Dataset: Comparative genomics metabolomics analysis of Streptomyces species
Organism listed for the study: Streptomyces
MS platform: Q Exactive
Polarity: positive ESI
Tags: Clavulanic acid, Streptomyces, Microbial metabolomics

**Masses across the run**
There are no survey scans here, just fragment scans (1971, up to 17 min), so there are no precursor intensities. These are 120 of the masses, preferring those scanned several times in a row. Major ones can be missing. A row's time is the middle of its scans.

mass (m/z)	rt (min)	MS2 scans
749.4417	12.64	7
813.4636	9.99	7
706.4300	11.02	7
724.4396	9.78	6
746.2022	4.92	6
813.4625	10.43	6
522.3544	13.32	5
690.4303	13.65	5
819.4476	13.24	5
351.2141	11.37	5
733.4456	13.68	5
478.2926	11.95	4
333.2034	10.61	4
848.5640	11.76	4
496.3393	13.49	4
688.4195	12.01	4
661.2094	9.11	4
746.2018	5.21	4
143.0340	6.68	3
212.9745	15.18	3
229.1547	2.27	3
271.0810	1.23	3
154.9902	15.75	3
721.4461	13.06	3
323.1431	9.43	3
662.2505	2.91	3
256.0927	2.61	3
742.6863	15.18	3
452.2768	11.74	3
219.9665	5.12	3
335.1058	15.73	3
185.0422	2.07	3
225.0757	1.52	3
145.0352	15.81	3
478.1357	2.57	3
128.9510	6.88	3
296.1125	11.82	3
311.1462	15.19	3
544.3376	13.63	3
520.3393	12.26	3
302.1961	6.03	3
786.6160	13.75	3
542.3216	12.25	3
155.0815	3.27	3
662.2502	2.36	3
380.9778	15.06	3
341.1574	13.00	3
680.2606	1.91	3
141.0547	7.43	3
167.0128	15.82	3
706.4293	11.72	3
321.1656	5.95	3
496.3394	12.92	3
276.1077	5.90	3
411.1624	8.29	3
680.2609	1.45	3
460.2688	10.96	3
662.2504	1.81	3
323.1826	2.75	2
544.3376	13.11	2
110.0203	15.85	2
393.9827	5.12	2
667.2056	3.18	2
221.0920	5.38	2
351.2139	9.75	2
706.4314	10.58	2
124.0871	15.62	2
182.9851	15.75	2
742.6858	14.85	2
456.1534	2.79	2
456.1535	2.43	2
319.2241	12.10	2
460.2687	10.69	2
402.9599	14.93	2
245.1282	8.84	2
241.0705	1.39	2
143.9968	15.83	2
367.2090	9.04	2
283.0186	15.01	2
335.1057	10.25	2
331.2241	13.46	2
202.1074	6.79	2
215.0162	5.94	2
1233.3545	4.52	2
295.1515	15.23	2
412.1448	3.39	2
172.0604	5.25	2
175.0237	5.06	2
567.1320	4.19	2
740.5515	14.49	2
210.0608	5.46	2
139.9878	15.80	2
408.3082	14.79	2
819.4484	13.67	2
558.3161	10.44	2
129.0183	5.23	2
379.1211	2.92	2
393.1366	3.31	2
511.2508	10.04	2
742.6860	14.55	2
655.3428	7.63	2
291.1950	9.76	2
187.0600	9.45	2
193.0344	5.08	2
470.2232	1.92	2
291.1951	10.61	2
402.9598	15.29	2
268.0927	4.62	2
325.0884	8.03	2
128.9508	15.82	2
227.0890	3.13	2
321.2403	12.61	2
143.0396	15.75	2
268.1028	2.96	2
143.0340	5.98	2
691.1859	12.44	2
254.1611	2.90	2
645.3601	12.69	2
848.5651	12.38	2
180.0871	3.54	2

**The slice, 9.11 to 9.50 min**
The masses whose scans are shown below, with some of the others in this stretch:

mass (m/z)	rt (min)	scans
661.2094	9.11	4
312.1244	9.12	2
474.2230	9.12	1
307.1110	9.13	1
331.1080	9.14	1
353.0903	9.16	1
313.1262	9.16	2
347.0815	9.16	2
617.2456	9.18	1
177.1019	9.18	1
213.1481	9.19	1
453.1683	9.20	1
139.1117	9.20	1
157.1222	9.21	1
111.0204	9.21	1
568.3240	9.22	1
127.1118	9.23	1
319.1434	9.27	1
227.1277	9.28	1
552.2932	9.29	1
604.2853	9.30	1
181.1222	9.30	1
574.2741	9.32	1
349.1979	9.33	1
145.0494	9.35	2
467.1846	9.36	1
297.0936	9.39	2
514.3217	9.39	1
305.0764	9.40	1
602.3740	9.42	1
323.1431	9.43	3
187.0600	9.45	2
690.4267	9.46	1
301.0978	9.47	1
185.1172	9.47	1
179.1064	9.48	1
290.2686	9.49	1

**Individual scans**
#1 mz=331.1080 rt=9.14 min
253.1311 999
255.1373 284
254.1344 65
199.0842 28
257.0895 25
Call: Tentatively benzylpenilloic acid, CC1(C)SC(CNC(=O)Cc2ccccc2)NC1C(=O)O (C15H20N2O3S, [M+Na]+). This ion alone may not settle the call.
Assigned peaks:
253.1311 C14H18N2NaO+

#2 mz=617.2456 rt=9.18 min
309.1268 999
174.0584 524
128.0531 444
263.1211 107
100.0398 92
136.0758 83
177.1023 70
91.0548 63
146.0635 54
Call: Appears at about the same time as scan 1, and together they fit one molecule, C15H20N2O3S, as [M+Na]+ there and [2M+H]+ here. The ion is then C30H41N4O6S2+.
Assigned peaks:
91.0548 C7H7+
100.0398 C4H6NO2+
128.0531 C6H10NS+
136.0758 C8H10NO+
146.0635 C6H12NOS+
174.0584 C7H12NO2S+
177.1023 C10H13N2O+
263.1211 C14H19N2OS+

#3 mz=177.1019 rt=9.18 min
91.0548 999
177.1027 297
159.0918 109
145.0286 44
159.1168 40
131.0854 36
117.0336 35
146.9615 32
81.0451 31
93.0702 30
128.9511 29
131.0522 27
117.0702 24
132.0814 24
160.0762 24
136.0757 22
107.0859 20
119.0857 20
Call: Composition C10H13N2O+; not identified further.
Assigned peaks:
91.0548 C7H7+
159.0918 C10H11N2+
177.1027 precursor

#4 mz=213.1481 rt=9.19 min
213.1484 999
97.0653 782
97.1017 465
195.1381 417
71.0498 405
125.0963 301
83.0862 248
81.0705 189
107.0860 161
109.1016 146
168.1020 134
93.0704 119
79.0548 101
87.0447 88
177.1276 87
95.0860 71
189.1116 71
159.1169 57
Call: Composition C12H21O3+; not identified further.
Assigned peaks:
71.0498 C4H7O+
79.0548 C6H7+
81.0705 C6H9+
83.0862 C6H11+
87.0447 C4H7O2+
93.0704 C7H9+
95.0860 C7H11+
97.0653 C6H9O+
97.1017 C7H13+
107.0860 C8H11+
109.1016 C8H13+
125.0963 C8H13O+
159.1169 C12H15+
177.1276 C12H17O+
195.1381 C12H19O2+
213.1484 precursor

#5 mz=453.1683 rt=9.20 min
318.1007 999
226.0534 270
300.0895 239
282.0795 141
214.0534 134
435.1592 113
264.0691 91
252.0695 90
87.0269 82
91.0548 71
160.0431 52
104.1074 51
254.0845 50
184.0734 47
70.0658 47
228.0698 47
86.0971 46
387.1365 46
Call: Neutral losses: H2O to 435.1592. Fragments with one fitting formula: 104.1074 C5H14NO+, 91.0548 C7H7+. Ranked ion formulas (unconfirmed): C21H29N2O7S+, score 0.49.

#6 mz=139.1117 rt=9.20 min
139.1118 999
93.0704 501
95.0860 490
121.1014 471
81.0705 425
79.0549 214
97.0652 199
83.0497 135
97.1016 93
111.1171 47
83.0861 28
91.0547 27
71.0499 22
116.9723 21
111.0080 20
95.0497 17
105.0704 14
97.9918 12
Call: Composition C9H15O+; not identified further.
Assigned peaks:
71.0499 C4H7O+
79.0549 C6H7+
81.0705 C6H9+
83.0497 C5H7O+
83.0861 C6H11+
91.0547 C7H7+
93.0704 C7H9+
95.0860 C7H11+
97.0652 C6H9O+
97.1016 C7H13+
111.1171 C8H15+
121.1014 C9H13+
139.1118 precursor

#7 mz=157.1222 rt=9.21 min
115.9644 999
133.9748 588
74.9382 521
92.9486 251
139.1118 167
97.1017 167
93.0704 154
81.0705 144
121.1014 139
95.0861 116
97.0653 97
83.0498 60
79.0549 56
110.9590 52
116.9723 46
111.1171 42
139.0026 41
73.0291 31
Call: Composition C9H17O2+; not identified further. This ion alone may not settle the call. Much of the strong signal is not assigned to this ion.

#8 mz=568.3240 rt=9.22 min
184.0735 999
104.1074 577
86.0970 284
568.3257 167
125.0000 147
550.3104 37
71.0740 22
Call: Tentatively the lipid PC 18:1;O2 (C26H50NO10P, [M+H]+).
Assigned peaks:
86.0970 C5H12N+
104.1074 C5H14NO+
125.0000 C2H6O4P+
184.0735 C5H15NO4P+
568.3257 precursor

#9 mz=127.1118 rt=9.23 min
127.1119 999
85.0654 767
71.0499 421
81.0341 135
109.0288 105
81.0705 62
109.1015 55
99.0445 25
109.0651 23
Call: Ion C8H15O+, likely [M+H]+ of C8H14O; structure open.
Assigned peaks:
71.0499 C4H7O+
81.0705 C6H9+
85.0654 C5H9O+
109.1015 C8H13+
127.1119 precursor

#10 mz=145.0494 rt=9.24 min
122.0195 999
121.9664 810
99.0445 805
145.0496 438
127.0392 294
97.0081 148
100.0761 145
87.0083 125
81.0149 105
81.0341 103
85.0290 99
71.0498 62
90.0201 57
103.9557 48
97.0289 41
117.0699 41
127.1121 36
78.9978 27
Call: Composition C6H9O4+; not identified further. This scan alone may not settle the call. Much of the strong signal is not assigned to this ion.

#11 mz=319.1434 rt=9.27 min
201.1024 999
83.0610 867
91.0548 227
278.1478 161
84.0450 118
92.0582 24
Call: Fragments with one fitting formula: 91.0548 C7H7+, 84.0450 C4H6NO+, 83.0610 C4H7N2+. Possible markers: 91.0548 (benzyl or tropylium). Ranked ion formulas (unconfirmed): C20H19N2O2+, score 0.34.

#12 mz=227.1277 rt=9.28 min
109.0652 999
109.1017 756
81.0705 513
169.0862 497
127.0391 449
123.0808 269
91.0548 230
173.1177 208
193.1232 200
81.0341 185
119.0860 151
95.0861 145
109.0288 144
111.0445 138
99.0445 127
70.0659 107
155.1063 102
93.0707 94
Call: Neutral losses: C5H8O4 to 95.0861, C6H10O4 to 81.0705. Fragments with one fitting formula: 173.1177 C9H17O3+, 127.0391 C6H7O3+, 123.0808 C8H11O+, 119.0860 C9H11+, 111.0445 C6H7O2+, 109.1017 C8H13+, 109.0652 C7H9O+, 109.0288 C6H5O2+, 99.0445 C5H7O2+, 95.0861 C7H11+, 91.0548 C7H7+, 81.0705 C6H9+, 81.0341 C5H5O+. Possible markers: 91.0548 (benzyl or tropylium).

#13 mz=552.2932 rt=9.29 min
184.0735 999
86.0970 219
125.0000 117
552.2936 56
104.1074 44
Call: Fragments with one fitting formula: 86.0970 C5H12N+. Ranked ion formulas (unconfirmed): C25H47NO10P+, score 0.41; C30H43NNaO7+, score 0.30.

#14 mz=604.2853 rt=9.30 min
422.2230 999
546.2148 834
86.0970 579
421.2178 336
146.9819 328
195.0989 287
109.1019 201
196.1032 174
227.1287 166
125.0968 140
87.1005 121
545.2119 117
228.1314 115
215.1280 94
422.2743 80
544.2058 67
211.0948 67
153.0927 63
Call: Fragments with one fitting formula: 125.0968 C8H13O+, 109.1019 C8H13+, 86.0970 C5H12N+. Possible markers: 86.0970 (leucine or isoleucine immonium).

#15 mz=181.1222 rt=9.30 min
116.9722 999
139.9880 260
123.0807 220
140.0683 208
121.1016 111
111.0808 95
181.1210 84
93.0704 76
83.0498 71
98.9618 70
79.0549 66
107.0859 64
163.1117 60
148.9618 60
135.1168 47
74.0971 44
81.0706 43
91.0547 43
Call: Ion C11H17O2+, likely [M+H]+ of C11H16O2; structure open. Much of the strong signal is not assigned to this ion.

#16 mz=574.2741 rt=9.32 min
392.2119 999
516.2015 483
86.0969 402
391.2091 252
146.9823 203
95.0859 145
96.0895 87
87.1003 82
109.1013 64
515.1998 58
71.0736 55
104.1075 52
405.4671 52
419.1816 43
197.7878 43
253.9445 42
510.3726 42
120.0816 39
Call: Fragments with one fitting formula: 109.1013 C8H13+, 104.1075 C5H14NO+, 95.0859 C7H11+, 86.0969 C5H12N+. Possible markers: 86.0969 (leucine or isoleucine immonium).

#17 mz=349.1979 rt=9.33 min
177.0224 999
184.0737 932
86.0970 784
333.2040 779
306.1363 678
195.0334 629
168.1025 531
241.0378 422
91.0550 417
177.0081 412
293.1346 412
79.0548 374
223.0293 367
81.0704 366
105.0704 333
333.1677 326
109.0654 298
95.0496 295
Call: Fragments with one fitting formula: 168.1025 C9H14NO2+, 109.0654 C7H9O+, 105.0704 C8H9+, 95.0496 C6H7O+, 86.0970 C5H12N+, 81.0704 C6H9+, 79.0548 C6H7+.

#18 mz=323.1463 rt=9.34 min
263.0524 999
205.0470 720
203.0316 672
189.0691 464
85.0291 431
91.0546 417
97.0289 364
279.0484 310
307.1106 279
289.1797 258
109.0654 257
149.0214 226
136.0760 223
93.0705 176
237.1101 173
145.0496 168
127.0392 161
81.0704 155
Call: Ion formula probably C15H24NaO6+.
Assigned peaks:
81.0704 C6H9+
85.0291 C4H5O2+
91.0546 C7H7+
93.0705 C7H9+
97.0289 C5H5O2+
109.0654 C7H9O+
127.0392 C6H7O3+
145.0496 C6H9O4+
149.0214 C6H6NaO3+
205.0470 C9H10NaO4+
237.1101 C11H18NaO4+

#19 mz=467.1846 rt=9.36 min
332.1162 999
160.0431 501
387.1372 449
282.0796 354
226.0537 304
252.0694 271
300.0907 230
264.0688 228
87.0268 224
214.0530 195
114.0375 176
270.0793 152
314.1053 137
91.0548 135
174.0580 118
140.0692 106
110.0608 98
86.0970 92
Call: Fragments with one fitting formula: 110.0608 C6H8NO+, 91.0548 C7H7+, 86.0970 C5H12N+.

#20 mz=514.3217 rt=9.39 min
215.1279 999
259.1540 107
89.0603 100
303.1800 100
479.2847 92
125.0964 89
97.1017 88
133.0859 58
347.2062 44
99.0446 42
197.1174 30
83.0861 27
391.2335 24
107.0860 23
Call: Ion C23H48NO11+, likely [M+NH4]+ of C23H44O11; structure open.
Assigned peaks:
89.0603 C4H9O2+
97.1017 C7H13+
99.0446 C5H7O2+
125.0964 C8H13O+
133.0859 C6H13O3+
215.1279 C11H19O4+
259.1540 C13H23O5+
Candidates for C23H44O11 [M+NH4]+, with the chance of each:
O=C(O)CCCCCCCC(=O)OCCOCCOCCOCCOCCOCCOCCO (in silico), p=0.15
O=C(CCCCCCCC(=O)OCCOCCOCCOCCO)OCCOCCOCCO (in silico), p=0.07
not listed, p=0.78

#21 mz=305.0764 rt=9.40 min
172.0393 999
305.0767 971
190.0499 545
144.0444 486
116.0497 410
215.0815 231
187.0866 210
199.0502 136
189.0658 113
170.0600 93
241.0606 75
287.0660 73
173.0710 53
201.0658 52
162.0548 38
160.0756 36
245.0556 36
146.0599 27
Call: [M+H]+ of C14H12N2O6; a weak lead is 2-(2-oxo-1,2-dihydroquinoline-4-carboxamido)succinic acid, O=C(O)CC(NC(=O)c1cc(O)nc2ccccc12)C(=O)O or something close to it. Class: Carboxylic acids and derivatives.
Assigned peaks:
116.0497 C8H6N+
144.0444 C9H6NO+
170.0600 C11H8NO+
172.0393 C10H6NO2+
173.0710 C10H9N2O+
187.0866 C11H11N2O+
189.0658 C10H9N2O2+
190.0499 C10H8NO3+
199.0502 C11H7N2O2+
201.0658 C11H9N2O2+
215.0815 C12H11N2O2+
241.0606 C13H9N2O3+
305.0767 precursor
Candidates for C14H12N2O6 [M+H]+, with the chance of each:
2-(2-oxo-1,2-dihydroquinoline-4-carboxamido)succinic acid, O=C(O)CC(NC(=O)c1cc(O)nc2ccccc12)C(=O)O, p=0.30
not listed, p=0.70

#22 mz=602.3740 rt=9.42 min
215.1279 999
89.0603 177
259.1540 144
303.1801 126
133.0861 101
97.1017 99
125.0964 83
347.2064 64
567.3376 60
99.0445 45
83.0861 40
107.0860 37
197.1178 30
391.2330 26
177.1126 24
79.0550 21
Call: Ion C27H56NO13+, likely [M+NH4]+ of C27H52O13; structure open.
Assigned peaks:
83.0861 C6H11+
89.0603 C4H9O2+
97.1017 C7H13+
99.0445 C5H7O2+
125.0964 C8H13O+
133.0861 C6H13O3+
215.1279 C11H19O4+
259.1540 C13H23O5+
567.3376 C27H51O12+
Candidates for C27H52O13 [M+NH4]+, with the chance of each:
O=C(O)CCCCCCCC(=O)OCCOCCOCCOCCOCCOCCOCCOCCOCCO (in silico), p=0.15
O=C(CCCCCCCC(=O)OCCOCCOCCOCCOCCO)OCCOCCOCCOCCO (in silico), p=0.07
not listed, p=0.78

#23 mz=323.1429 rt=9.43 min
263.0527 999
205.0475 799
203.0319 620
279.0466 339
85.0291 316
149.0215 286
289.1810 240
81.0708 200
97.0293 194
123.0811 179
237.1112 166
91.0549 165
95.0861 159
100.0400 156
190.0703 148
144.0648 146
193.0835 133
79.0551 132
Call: Fragments with one fitting formula: 123.0811 C8H11O+, 100.0400 C4H6NO2+, 95.0861 C7H11+, 91.0549 C7H7+, 85.0291 C4H5O2+. Possible markers: 91.0549 (benzyl or tropylium).

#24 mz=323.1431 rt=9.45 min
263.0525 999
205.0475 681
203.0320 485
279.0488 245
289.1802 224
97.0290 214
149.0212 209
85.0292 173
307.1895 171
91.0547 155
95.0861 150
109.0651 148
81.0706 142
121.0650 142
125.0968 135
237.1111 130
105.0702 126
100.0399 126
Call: Fragments with one fitting formula: 125.0968 C8H13O+, 121.0650 C8H9O+, 109.0651 C7H9O+, 105.0702 C8H9+, 100.0399 C4H6NO2+, 97.0290 C5H5O2+, 95.0861 C7H11+, 91.0547 C7H7+, 81.0706 C6H9+. Possible markers: 91.0547 (benzyl or tropylium).

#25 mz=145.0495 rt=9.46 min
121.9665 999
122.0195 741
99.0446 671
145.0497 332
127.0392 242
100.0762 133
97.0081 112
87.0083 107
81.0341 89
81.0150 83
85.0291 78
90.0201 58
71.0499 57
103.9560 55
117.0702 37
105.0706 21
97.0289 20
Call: Composition C6H9O4+; not identified further. Much of the strong signal is not assigned to this ion.

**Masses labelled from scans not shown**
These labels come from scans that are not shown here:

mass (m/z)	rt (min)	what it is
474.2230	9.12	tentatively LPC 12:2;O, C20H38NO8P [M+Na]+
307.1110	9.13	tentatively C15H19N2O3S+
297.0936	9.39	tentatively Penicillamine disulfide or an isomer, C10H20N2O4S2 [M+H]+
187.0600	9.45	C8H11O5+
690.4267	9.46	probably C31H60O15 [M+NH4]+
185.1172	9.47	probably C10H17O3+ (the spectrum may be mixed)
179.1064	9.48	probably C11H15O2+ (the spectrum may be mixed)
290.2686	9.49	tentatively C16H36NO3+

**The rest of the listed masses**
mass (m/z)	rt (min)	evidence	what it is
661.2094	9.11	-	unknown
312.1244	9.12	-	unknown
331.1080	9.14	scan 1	tentatively benzylpenilloic acid, C15H20N2O3S [M+Na]+
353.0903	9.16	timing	probably [M+2Na-H]+ of the molecule that gives 331.1080 (tentatively benzylpenilloic acid)
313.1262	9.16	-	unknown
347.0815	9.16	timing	probably [M+K]+ of the molecule that gives 331.1080 (tentatively benzylpenilloic acid)
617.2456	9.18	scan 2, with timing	probably [2M+H]+ of the molecule that gives 331.1080 (tentatively benzylpenilloic acid)
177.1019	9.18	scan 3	C10H13N2O+
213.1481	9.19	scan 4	C12H21O3+
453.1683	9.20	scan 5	unknown
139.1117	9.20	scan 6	C9H15O+
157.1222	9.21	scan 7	probably C9H17O2+ (the spectrum may be mixed)
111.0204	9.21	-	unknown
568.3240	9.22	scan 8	tentatively PC 18:1;O2, C26H50NO10P [M+H]+
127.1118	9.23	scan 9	probably C8H14O [M+H]+
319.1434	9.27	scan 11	unknown
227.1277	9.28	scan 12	unknown
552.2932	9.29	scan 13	unknown
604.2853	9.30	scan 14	unknown
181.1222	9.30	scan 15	probably C11H16O2 [M+H]+ (the spectrum may be mixed)
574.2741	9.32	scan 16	unknown
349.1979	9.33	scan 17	unknown
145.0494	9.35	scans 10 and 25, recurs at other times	probably C6H9O4+ (the spectrum may be mixed) (perhaps background, or a peak's tail)
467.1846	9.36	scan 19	unknown
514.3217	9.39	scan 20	probably C23H44O11 [M+NH4]+
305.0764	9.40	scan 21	tentatively 2-(2-oxo-1,2-dihydroquinoline-4-carboxamido)succinic acid or an isomer, C14H12N2O6 [M+H]+
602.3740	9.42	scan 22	probably C27H52O13 [M+NH4]+
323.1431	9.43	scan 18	tentatively C15H24NaO6+
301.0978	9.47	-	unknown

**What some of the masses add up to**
- At 9.14 min, 4 masses probably come from one molecule, tentatively benzylpenilloic acid (C15H20N2O3S): 331.1080 [M+Na]+, 347.0815 [M+K]+, 353.0903 [M+2Na-H]+ and 617.2456 [2M+H]+.